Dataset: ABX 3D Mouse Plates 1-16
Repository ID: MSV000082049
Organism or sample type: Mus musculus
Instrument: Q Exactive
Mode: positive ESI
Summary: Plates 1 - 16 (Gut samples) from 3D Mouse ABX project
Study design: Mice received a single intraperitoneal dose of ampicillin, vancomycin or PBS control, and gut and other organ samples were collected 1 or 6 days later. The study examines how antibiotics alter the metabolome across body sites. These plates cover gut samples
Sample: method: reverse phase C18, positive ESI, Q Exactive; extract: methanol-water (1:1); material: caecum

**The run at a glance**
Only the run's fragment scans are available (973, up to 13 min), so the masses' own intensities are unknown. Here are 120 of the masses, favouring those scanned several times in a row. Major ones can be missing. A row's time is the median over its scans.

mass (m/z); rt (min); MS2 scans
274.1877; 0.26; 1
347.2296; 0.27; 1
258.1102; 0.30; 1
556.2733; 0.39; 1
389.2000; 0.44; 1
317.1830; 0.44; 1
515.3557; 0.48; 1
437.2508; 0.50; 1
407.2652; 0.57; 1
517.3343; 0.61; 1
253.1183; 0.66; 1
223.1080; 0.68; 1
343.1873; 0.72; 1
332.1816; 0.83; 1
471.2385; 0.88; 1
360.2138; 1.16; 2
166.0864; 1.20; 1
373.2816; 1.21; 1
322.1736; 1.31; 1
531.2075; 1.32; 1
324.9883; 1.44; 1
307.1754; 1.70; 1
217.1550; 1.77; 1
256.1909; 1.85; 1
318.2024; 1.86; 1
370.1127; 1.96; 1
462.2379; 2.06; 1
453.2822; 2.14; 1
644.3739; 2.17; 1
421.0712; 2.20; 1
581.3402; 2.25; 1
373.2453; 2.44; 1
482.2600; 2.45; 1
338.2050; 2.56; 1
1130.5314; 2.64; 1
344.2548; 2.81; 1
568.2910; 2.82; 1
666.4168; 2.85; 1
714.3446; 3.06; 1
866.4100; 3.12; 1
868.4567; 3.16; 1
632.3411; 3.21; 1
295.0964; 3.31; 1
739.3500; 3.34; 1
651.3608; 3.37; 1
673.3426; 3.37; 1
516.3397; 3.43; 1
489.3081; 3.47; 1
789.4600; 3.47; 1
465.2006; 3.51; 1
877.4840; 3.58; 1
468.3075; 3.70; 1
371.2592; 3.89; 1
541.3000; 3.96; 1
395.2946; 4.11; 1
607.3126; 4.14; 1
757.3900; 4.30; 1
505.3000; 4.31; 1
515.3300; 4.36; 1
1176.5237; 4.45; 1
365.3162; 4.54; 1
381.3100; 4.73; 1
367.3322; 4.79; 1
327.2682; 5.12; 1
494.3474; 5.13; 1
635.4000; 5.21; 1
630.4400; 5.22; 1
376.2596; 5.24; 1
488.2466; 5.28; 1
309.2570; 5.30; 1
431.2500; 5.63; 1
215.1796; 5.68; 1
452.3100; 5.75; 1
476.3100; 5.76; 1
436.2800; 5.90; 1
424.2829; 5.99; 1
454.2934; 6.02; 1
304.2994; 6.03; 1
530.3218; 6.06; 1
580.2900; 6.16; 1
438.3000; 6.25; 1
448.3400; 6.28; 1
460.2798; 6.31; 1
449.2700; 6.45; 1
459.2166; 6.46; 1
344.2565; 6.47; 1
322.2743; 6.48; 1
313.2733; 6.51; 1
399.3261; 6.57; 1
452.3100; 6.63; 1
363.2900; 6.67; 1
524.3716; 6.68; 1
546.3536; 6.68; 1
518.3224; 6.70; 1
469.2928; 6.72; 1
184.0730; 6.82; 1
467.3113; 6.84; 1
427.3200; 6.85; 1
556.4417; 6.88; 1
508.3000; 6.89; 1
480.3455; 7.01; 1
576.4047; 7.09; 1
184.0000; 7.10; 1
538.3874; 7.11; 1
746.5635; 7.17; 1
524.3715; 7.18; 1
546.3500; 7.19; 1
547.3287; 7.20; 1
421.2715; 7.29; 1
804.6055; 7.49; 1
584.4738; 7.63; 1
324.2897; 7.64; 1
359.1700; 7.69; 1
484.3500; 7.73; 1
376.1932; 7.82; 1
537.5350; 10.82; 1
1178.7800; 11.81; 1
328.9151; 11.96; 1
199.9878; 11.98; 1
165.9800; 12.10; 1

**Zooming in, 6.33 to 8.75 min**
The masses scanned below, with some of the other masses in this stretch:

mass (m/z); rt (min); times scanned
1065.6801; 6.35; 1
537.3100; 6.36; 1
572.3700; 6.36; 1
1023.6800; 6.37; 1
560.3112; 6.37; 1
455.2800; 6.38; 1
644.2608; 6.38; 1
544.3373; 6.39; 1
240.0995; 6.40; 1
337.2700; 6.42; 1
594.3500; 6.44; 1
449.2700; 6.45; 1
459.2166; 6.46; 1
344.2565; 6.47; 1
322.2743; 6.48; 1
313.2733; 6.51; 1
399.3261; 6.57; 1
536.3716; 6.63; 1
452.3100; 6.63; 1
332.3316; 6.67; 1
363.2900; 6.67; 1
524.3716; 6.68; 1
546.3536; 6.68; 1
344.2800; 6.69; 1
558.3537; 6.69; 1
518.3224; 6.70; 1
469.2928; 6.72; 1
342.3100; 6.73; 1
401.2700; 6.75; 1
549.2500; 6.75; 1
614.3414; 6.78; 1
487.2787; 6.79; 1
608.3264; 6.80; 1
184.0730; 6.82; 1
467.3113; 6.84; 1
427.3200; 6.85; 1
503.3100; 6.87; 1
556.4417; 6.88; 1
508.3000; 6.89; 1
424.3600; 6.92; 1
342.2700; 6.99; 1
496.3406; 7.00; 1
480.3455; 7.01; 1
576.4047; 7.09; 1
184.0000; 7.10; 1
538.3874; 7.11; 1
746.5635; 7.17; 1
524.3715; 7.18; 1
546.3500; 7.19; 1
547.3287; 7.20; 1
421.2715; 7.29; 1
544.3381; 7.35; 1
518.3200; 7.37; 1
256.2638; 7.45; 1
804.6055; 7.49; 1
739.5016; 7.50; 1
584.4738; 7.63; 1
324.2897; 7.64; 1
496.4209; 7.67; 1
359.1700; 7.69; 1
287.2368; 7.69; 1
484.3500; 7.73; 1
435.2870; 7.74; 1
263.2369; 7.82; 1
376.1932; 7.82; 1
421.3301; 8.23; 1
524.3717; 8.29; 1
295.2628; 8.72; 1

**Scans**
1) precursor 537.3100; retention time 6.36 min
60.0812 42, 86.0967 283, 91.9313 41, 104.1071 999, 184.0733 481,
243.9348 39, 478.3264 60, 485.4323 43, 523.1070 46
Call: By mass alone: 104.1071 C5H14NO+, 86.0967 C5H12N+. Often a marker: 104.1071 (choline); isomers are possible. Formula: undetermined. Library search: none.

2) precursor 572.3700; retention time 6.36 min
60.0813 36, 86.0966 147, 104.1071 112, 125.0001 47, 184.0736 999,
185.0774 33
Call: Level 3: LPC 22:4 | C30H54NO7P | [M+H]+.
Peaks:
86.0966: C5H12N+
104.1071: C5H14NO+
125.0001: C2H6O4P+
184.0736: C5H15NO4P+

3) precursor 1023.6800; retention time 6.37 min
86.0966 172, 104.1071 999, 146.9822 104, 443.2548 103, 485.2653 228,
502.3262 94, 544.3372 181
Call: By mass alone: 104.1071 C5H14NO+, 86.0966 C5H12N+. Often a marker: 104.1071 (choline), 86.0966 (leucine or isoleucine immonium); isomers are possible. Formula: undetermined. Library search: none.

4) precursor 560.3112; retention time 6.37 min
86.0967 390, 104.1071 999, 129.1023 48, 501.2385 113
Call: Likely the lipid LPC 18:1 (C26H52NO7P, [M+K]+).
Peaks:
86.0967: C5H12N+
104.1071: C5H14NO+
501.2385: C23H43KO7P+

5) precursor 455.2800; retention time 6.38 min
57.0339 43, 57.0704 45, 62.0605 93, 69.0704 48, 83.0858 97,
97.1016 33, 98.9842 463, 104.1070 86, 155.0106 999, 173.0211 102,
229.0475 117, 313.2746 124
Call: Ion C21H44O8P+, likely [M+H]+ of C21H43O8P; structure open. Likely class: Glycerophospholipids.
Peaks:
57.0339: C3H5O+
57.0704: C4H9+
69.0704: C5H9+
83.0858: C6H11+
98.9842: H4O4P+
155.0106: C3H8O5P+
173.0211: C3H10O6P+
229.0475: C6H14O7P+
313.2746: C19H37O3+

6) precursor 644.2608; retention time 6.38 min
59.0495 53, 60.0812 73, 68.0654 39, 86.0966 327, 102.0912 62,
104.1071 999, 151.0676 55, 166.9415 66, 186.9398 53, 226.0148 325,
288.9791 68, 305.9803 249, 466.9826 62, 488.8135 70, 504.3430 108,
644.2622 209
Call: By mass alone: 104.1071 C5H14NO+, 86.0966 C5H12N+, 60.0812 C3H10N+, 59.0495 C3H7O+. Often a marker: 104.1071 (choline), 86.0966 (leucine or isoleucine immonium); isomers are possible. Formula: undetermined. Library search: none.

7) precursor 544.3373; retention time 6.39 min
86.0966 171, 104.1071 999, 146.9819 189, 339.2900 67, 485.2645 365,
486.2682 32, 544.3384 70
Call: Comes out with scan 4, and together they fit one molecule, C26H52NO7P, as [M+K]+ there and [M+Na]+ here. Lipid LPC 18:1 (C26H52NO7P, [M+Na]+), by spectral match.
Peaks:
86.0966: C5H12N+
104.1071: C5H14NO+
146.9819: C2H5NaO4P+
339.2900: C21H39O3+
485.2645: C23H43NaO7P+
544.3384: precursor

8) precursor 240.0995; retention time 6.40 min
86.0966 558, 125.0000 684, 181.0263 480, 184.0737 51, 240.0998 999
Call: [M]+ of C8H19NO5P; a weak lead is C[N+](C)(C)CCOP(=O)(O)OCCC=O or something close to it. Likely class: Organic phosphoric acids and derivatives.
Peaks:
86.0966: C5H12N+
125.0000: C2H6O4P+
181.0263: C5H10O5P+
184.0737: C5H15NO4P+
240.0998: precursor

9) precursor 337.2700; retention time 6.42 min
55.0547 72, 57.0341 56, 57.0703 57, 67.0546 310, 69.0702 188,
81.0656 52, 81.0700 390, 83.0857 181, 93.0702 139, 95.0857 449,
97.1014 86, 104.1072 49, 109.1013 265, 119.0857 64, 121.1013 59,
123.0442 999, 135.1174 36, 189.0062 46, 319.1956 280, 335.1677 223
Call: By mass alone: 123.0442 C7H7O2+, 121.1013 C9H13+, 119.0857 C9H11+, 109.1013 C8H13+, 97.1014 C7H13+, 95.0857 C7H11+, 93.0702 C7H9+, 83.0857 C6H11+, 81.0700 C6H9+, 69.0702 C5H9+, 67.0546 C5H7+, 57.0703 C4H9+, 57.0341 C3H5O+, 55.0547 C4H7+. Formula: undetermined. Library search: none.

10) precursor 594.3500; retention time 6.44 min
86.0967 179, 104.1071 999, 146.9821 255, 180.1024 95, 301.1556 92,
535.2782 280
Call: Comes out with scan 2, and the two masses fit one molecule, C30H54NO7P, as [M+H]+ there and [M+Na]+ here. Tentatively the lipid LPC 22:4 (C30H54NO7P, [M+Na]+).
Peaks:
86.0967: C5H12N+
104.1071: C5H14NO+
146.9821: C2H5NaO4P+
180.1024: C10H14NO2+
535.2782: C27H45NaO7P+

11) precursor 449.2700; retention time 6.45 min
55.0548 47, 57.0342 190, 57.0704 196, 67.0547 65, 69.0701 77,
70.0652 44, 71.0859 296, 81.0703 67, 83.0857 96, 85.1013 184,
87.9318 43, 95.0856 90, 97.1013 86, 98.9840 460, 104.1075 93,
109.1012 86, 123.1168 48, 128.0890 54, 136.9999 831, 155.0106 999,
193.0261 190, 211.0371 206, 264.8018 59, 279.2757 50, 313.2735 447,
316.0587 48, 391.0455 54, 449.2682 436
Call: By mass alone: 109.1012 C8H13+, 104.1075 C5H14NO+, 97.1013 C7H13+, 95.0856 C7H11+, 85.1013 C6H13+, 83.0857 C6H11+, 81.0703 C6H9+, 71.0859 C5H11+, 69.0701 C5H9+, 67.0547 C5H7+, 57.0704 C4H9+, 57.0342 C3H5O+. Formula: undetermined. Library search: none.

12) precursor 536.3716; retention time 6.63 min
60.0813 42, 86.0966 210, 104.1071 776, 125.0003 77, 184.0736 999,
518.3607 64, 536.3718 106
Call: [M+H]+ of LPC 19:1, C27H54NO7P (rule-based lipid annotation). The chain is known only by its carbons and double bonds.
Peaks:
60.0813: C3H10N+
86.0966: C5H12N+
104.1071: C5H14NO+
125.0003: C2H6O4P+
184.0736: C5H15NO4P+
518.3607: C27H53NO6P+
536.3718: precursor

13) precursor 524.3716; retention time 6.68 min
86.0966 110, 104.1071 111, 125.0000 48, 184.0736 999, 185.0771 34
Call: LPC 18:0, C26H54NO7P, [M+H]+; lysophosphatidylcholine by its class-specific fragments. Branching and the place of the chain on the backbone are not determined.
Peaks:
86.0966: C5H12N+
104.1071: C5H14NO+
125.0000: C2H6O4P+
184.0736: C5H15NO4P+

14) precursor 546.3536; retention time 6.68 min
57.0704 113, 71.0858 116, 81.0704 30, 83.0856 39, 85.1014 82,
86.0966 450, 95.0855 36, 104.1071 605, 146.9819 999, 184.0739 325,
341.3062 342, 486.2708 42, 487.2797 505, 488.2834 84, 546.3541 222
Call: Comes out with scan 13, and together they fit one molecule, C26H54NO7P, as [M+H]+ there and [M+Na]+ here. The ion is then C26H54NNaO7P+.
Peaks:
57.0704: C4H9+
71.0858: C5H11+
85.1014: C6H13+
86.0966: C5H12N+
104.1071: C5H14NO+
146.9819: C2H5NaO4P+
341.3062: C21H41O3+
487.2797: C23H45NaO7P+
546.3541: precursor

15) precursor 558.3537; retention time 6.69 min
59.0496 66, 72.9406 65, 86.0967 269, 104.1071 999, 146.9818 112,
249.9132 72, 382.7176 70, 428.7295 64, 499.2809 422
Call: Elutes with scan 12, and together they fit one molecule, C27H54NO7P, as [M+H]+ there and [M+Na]+ here. Tentatively the lipid LPC 19:1 (C27H54NO7P, [M+Na]+).
Peaks:
59.0496: C3H7O+
86.0967: C5H12N+
104.1071: C5H14NO+
146.9818: C2H5NaO4P+
499.2809: C24H45NaO7P+

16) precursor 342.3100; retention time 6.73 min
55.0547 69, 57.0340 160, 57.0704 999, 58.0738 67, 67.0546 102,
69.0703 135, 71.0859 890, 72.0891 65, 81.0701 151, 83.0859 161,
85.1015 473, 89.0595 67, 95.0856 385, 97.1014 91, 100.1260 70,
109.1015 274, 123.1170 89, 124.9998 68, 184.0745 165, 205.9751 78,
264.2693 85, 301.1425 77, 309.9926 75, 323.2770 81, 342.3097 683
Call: By mass alone: 123.1170 C9H15+, 109.1015 C8H13+, 97.1014 C7H13+, 95.0856 C7H11+, 89.0595 C4H9O2+, 85.1015 C6H13+, 83.0859 C6H11+, 81.0701 C6H9+, 71.0859 C5H11+, 69.0703 C5H9+, 67.0546 C5H7+, 57.0704 C4H9+, 57.0340 C3H5O+, 55.0547 C4H7+. Formula: undetermined. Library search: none.

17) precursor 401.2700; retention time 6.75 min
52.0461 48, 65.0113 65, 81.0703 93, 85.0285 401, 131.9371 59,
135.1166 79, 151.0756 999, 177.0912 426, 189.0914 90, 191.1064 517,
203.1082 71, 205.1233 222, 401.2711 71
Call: [M+H]+ of C25H36O4; best candidate, uncertain: 11'-carboxy-gamma-tocotrienol, CC(=CCCC1(C)CCc2cc(O)c(C)c(C)c2O1)CCC=C(C)CCC(=O)O. Likely class: Prenol lipids.
Candidates for C25H36O4 [M+H]+, with the chance of each:
11'-carboxy-gamma-tocotrienol, CC(=CCCC1(C)CCc2cc(O)c(C)c(C)c2O1)CCC=C(C)CCC(=O)O 0.51
CCCOC(=O)C(C)=CCCC(C)=CCCC1(C)CCc2cc(O)cc(C)c2O1 0.08
not listed 0.41
Peaks:
81.0703: C6H9+
85.0285: C4H5O2+
135.1166: C10H15+
151.0756: C9H11O2+
177.0912: C11H13O2+
189.0914: C12H13O2+
191.1064: C12H15O2+
205.1233: C13H17O2+
401.2711: precursor

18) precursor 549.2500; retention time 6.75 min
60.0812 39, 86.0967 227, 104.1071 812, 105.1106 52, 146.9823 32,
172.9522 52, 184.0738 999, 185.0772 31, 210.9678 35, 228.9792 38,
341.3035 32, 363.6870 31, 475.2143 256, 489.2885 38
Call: By mass alone: 104.1071 C5H14NO+, 86.0967 C5H12N+. Often a marker: 104.1071 (choline); isomers are possible. Formula: undetermined. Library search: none.

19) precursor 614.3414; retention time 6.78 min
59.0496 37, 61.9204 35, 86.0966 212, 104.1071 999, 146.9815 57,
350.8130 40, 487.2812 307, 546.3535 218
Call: By mass alone: 104.1071 C5H14NO+, 86.0966 C5H12N+. Often a marker: 104.1071 (choline), 86.0966 (leucine or isoleucine immonium); isomers are possible. Formula: undetermined. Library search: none.

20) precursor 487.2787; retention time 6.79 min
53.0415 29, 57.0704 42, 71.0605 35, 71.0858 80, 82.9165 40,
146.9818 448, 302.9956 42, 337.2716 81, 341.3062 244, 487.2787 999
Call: Ion formula probably C23H45NaO7P+.
Candidates for C23H45O7P [M+Na]+, with the chance of each:
CCCCCCCCCCCCCCCCCC(=O)OCC(O)COP1(=O)OCCO1 (in silico) 0.06
C=COP(=O)(O)OCC(CO)OC(=O)CCCCCCCCCCCCCCCCC 0.04
not listed 0.90
Peaks:
57.0704: C4H9+
71.0858: C5H11+
146.9818: C2H5NaO4P+
337.2716: C19H38NaO3+
341.3062: C21H41O3+
487.2787: precursor

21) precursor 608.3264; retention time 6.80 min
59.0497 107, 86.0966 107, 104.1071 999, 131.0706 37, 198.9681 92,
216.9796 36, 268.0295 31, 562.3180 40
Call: By mass alone: 104.1071 C5H14NO+, 86.0966 C5H12N+, 59.0497 C3H7O+. Often a marker: 104.1071 (choline); isomers are possible. Formula: undetermined. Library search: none.

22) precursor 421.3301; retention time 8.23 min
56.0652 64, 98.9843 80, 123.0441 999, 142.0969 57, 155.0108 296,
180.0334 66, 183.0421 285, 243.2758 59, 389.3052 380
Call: Ion C26H45O4+, likely [M+H]+ of C26H44O4; structure open. This scan alone may not settle the call.
Candidates for C26H44O4 [M+H]+, with the chance of each:
COC(=O)CCCCCCCCCCCCCCCCCCc1cc(O)cc(O)c1 (in silico) 0.12
CCCCCCCCCCCCCCCCC(Cc1cc(O)cc(O)c1)C(=O)OC (in silico) 0.04
not listed 0.84
Peaks:
123.0441: C7H7O2+
389.3052: C25H41O3+

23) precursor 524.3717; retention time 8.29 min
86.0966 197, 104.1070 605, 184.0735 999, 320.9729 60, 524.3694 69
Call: Ion formula C26H55NO7P+; adduct and structure open.
Peaks:
86.0966: C5H12N+
104.1070: C5H14NO+
184.0735: C5H15NO4P+
524.3694: precursor

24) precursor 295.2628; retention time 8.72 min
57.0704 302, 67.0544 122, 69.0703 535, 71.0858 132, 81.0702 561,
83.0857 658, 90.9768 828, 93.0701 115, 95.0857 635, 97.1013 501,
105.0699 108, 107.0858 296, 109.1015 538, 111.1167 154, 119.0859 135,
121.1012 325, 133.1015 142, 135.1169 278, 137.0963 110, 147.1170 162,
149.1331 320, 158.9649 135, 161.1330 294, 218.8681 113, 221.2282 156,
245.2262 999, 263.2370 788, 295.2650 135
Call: Ion formula C19H35O2+; adduct and structure open. Likely class: Fatty Acyls.
Peaks:
57.0704: C4H9+
67.0544: C5H7+
69.0703: C5H9+
71.0858: C5H11+
81.0702: C6H9+
83.0857: C6H11+
93.0701: C7H9+
95.0857: C7H11+
97.1013: C7H13+
105.0699: C8H9+
107.0858: C8H11+
109.1015: C8H13+
111.1167: C8H15+
119.0859: C9H11+
121.1012: C9H13+
133.1015: C10H13+
135.1169: C10H15+
137.0963: C9H13O+
147.1170: C11H15+
149.1331: C11H17+
161.1330: C12H17+
245.2262: C18H29+
263.2370: C18H31O+
295.2650: precursor

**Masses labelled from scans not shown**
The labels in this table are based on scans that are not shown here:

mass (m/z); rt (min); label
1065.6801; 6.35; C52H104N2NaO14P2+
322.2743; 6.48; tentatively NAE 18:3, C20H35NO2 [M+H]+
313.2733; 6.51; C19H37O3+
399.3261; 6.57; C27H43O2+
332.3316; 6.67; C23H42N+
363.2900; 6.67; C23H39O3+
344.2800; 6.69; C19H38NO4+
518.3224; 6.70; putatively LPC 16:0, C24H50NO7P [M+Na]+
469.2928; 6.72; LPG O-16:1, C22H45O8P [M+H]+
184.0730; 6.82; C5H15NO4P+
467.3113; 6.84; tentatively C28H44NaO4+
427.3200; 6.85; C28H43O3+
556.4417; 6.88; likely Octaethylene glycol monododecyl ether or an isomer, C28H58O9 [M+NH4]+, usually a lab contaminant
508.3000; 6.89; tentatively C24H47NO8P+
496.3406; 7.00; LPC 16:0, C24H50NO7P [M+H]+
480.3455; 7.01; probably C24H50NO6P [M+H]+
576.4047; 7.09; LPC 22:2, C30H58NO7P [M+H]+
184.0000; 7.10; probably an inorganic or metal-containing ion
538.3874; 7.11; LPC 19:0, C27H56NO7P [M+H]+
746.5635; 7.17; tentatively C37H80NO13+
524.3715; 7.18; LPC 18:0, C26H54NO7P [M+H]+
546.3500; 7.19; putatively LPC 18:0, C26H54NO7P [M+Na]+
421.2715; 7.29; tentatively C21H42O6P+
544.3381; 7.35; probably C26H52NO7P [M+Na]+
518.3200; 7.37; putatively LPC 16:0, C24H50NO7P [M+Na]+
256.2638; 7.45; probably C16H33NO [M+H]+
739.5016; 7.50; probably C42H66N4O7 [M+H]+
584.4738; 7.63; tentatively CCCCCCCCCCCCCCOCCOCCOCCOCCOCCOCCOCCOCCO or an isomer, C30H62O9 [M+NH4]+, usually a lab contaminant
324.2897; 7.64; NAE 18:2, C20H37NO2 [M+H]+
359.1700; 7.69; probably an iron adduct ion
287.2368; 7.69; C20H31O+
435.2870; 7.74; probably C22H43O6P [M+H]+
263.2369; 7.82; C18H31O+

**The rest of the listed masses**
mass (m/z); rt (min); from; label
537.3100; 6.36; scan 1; not assigned
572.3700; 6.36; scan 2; LPC 22:4, C30H54NO7P [M+H]+
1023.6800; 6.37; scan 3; not assigned
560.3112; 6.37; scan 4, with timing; probably [M+K]+ of the molecule that gives 544.3373 (putatively LPC 18:1)
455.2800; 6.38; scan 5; probably C21H43O8P [M+H]+
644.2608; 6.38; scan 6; not assigned
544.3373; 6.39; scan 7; putatively LPC 18:1, C26H52NO7P [M+Na]+
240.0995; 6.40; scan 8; tentatively C[N+](C)(C)CCOP(=O)(O)OCCC=O or an isomer, C8H19NO5P [M]+
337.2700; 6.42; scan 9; not assigned
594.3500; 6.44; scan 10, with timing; probably [M+Na]+ of the molecule that gives 572.3700 (LPC 22:4)
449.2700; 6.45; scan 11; not assigned
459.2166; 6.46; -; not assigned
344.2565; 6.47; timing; probably [M+Na]+ of the molecule that gives 322.2743 (tentatively NAE 18:3)
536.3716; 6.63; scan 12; LPC 19:1, C27H54NO7P [M+H]+
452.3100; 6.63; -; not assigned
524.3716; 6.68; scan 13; LPC 18:0, C26H54NO7P [M+H]+
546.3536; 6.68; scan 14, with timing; probably [M+Na]+ of the molecule that gives 524.3716 (LPC 18:0)
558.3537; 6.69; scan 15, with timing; probably [M+Na]+ of the molecule that gives 536.3716 (LPC 19:1)
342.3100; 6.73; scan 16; not assigned
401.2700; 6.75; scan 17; tentatively 11'-carboxy-gamma-tocotrienol, C25H36O4 [M+H]+
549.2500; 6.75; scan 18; not assigned
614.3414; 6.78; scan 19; not assigned
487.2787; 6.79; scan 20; tentatively C23H45NaO7P+
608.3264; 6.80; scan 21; not assigned
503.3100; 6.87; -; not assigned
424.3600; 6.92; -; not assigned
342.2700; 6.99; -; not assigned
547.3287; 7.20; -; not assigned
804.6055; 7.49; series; probably a PEG-type polymer or detergent, in a series 44.026 Da apart in neutral mass
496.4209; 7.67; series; probably a PEG-type polymer or detergent, in a series 44.026 Da apart in neutral mass
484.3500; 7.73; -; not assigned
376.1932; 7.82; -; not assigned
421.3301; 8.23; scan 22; probably C26H44O4 [M+H]+
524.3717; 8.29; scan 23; C26H55NO7P+
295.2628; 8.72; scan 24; C19H35O2+

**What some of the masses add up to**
- At 6.36 min, 2 masses probably come from one molecule, LPC 22:4 (C30H54NO7P): 572.3700 [M+H]+ and 594.3500 [M+Na]+.
- At 6.39 min, 2 masses probably come from one molecule, putatively LPC 18:1 (C26H52NO7P): 544.3373 [M+Na]+ and 560.3112 [M+K]+.
- At 6.48 min, 2 masses probably come from one molecule, tentatively NAE 18:3 (C20H35NO2): 322.2743 [M+H]+ and 344.2565 [M+Na]+.
- At 6.63 min, 2 masses probably come from one molecule, LPC 19:1 (C27H54NO7P): 536.3716 [M+H]+ and 558.3537 [M+Na]+.
- At 6.68 min, 2 masses probably come from one molecule, LPC 18:0 (C26H54NO7P): 524.3716 [M+H]+ and 546.3536 [M+Na]+.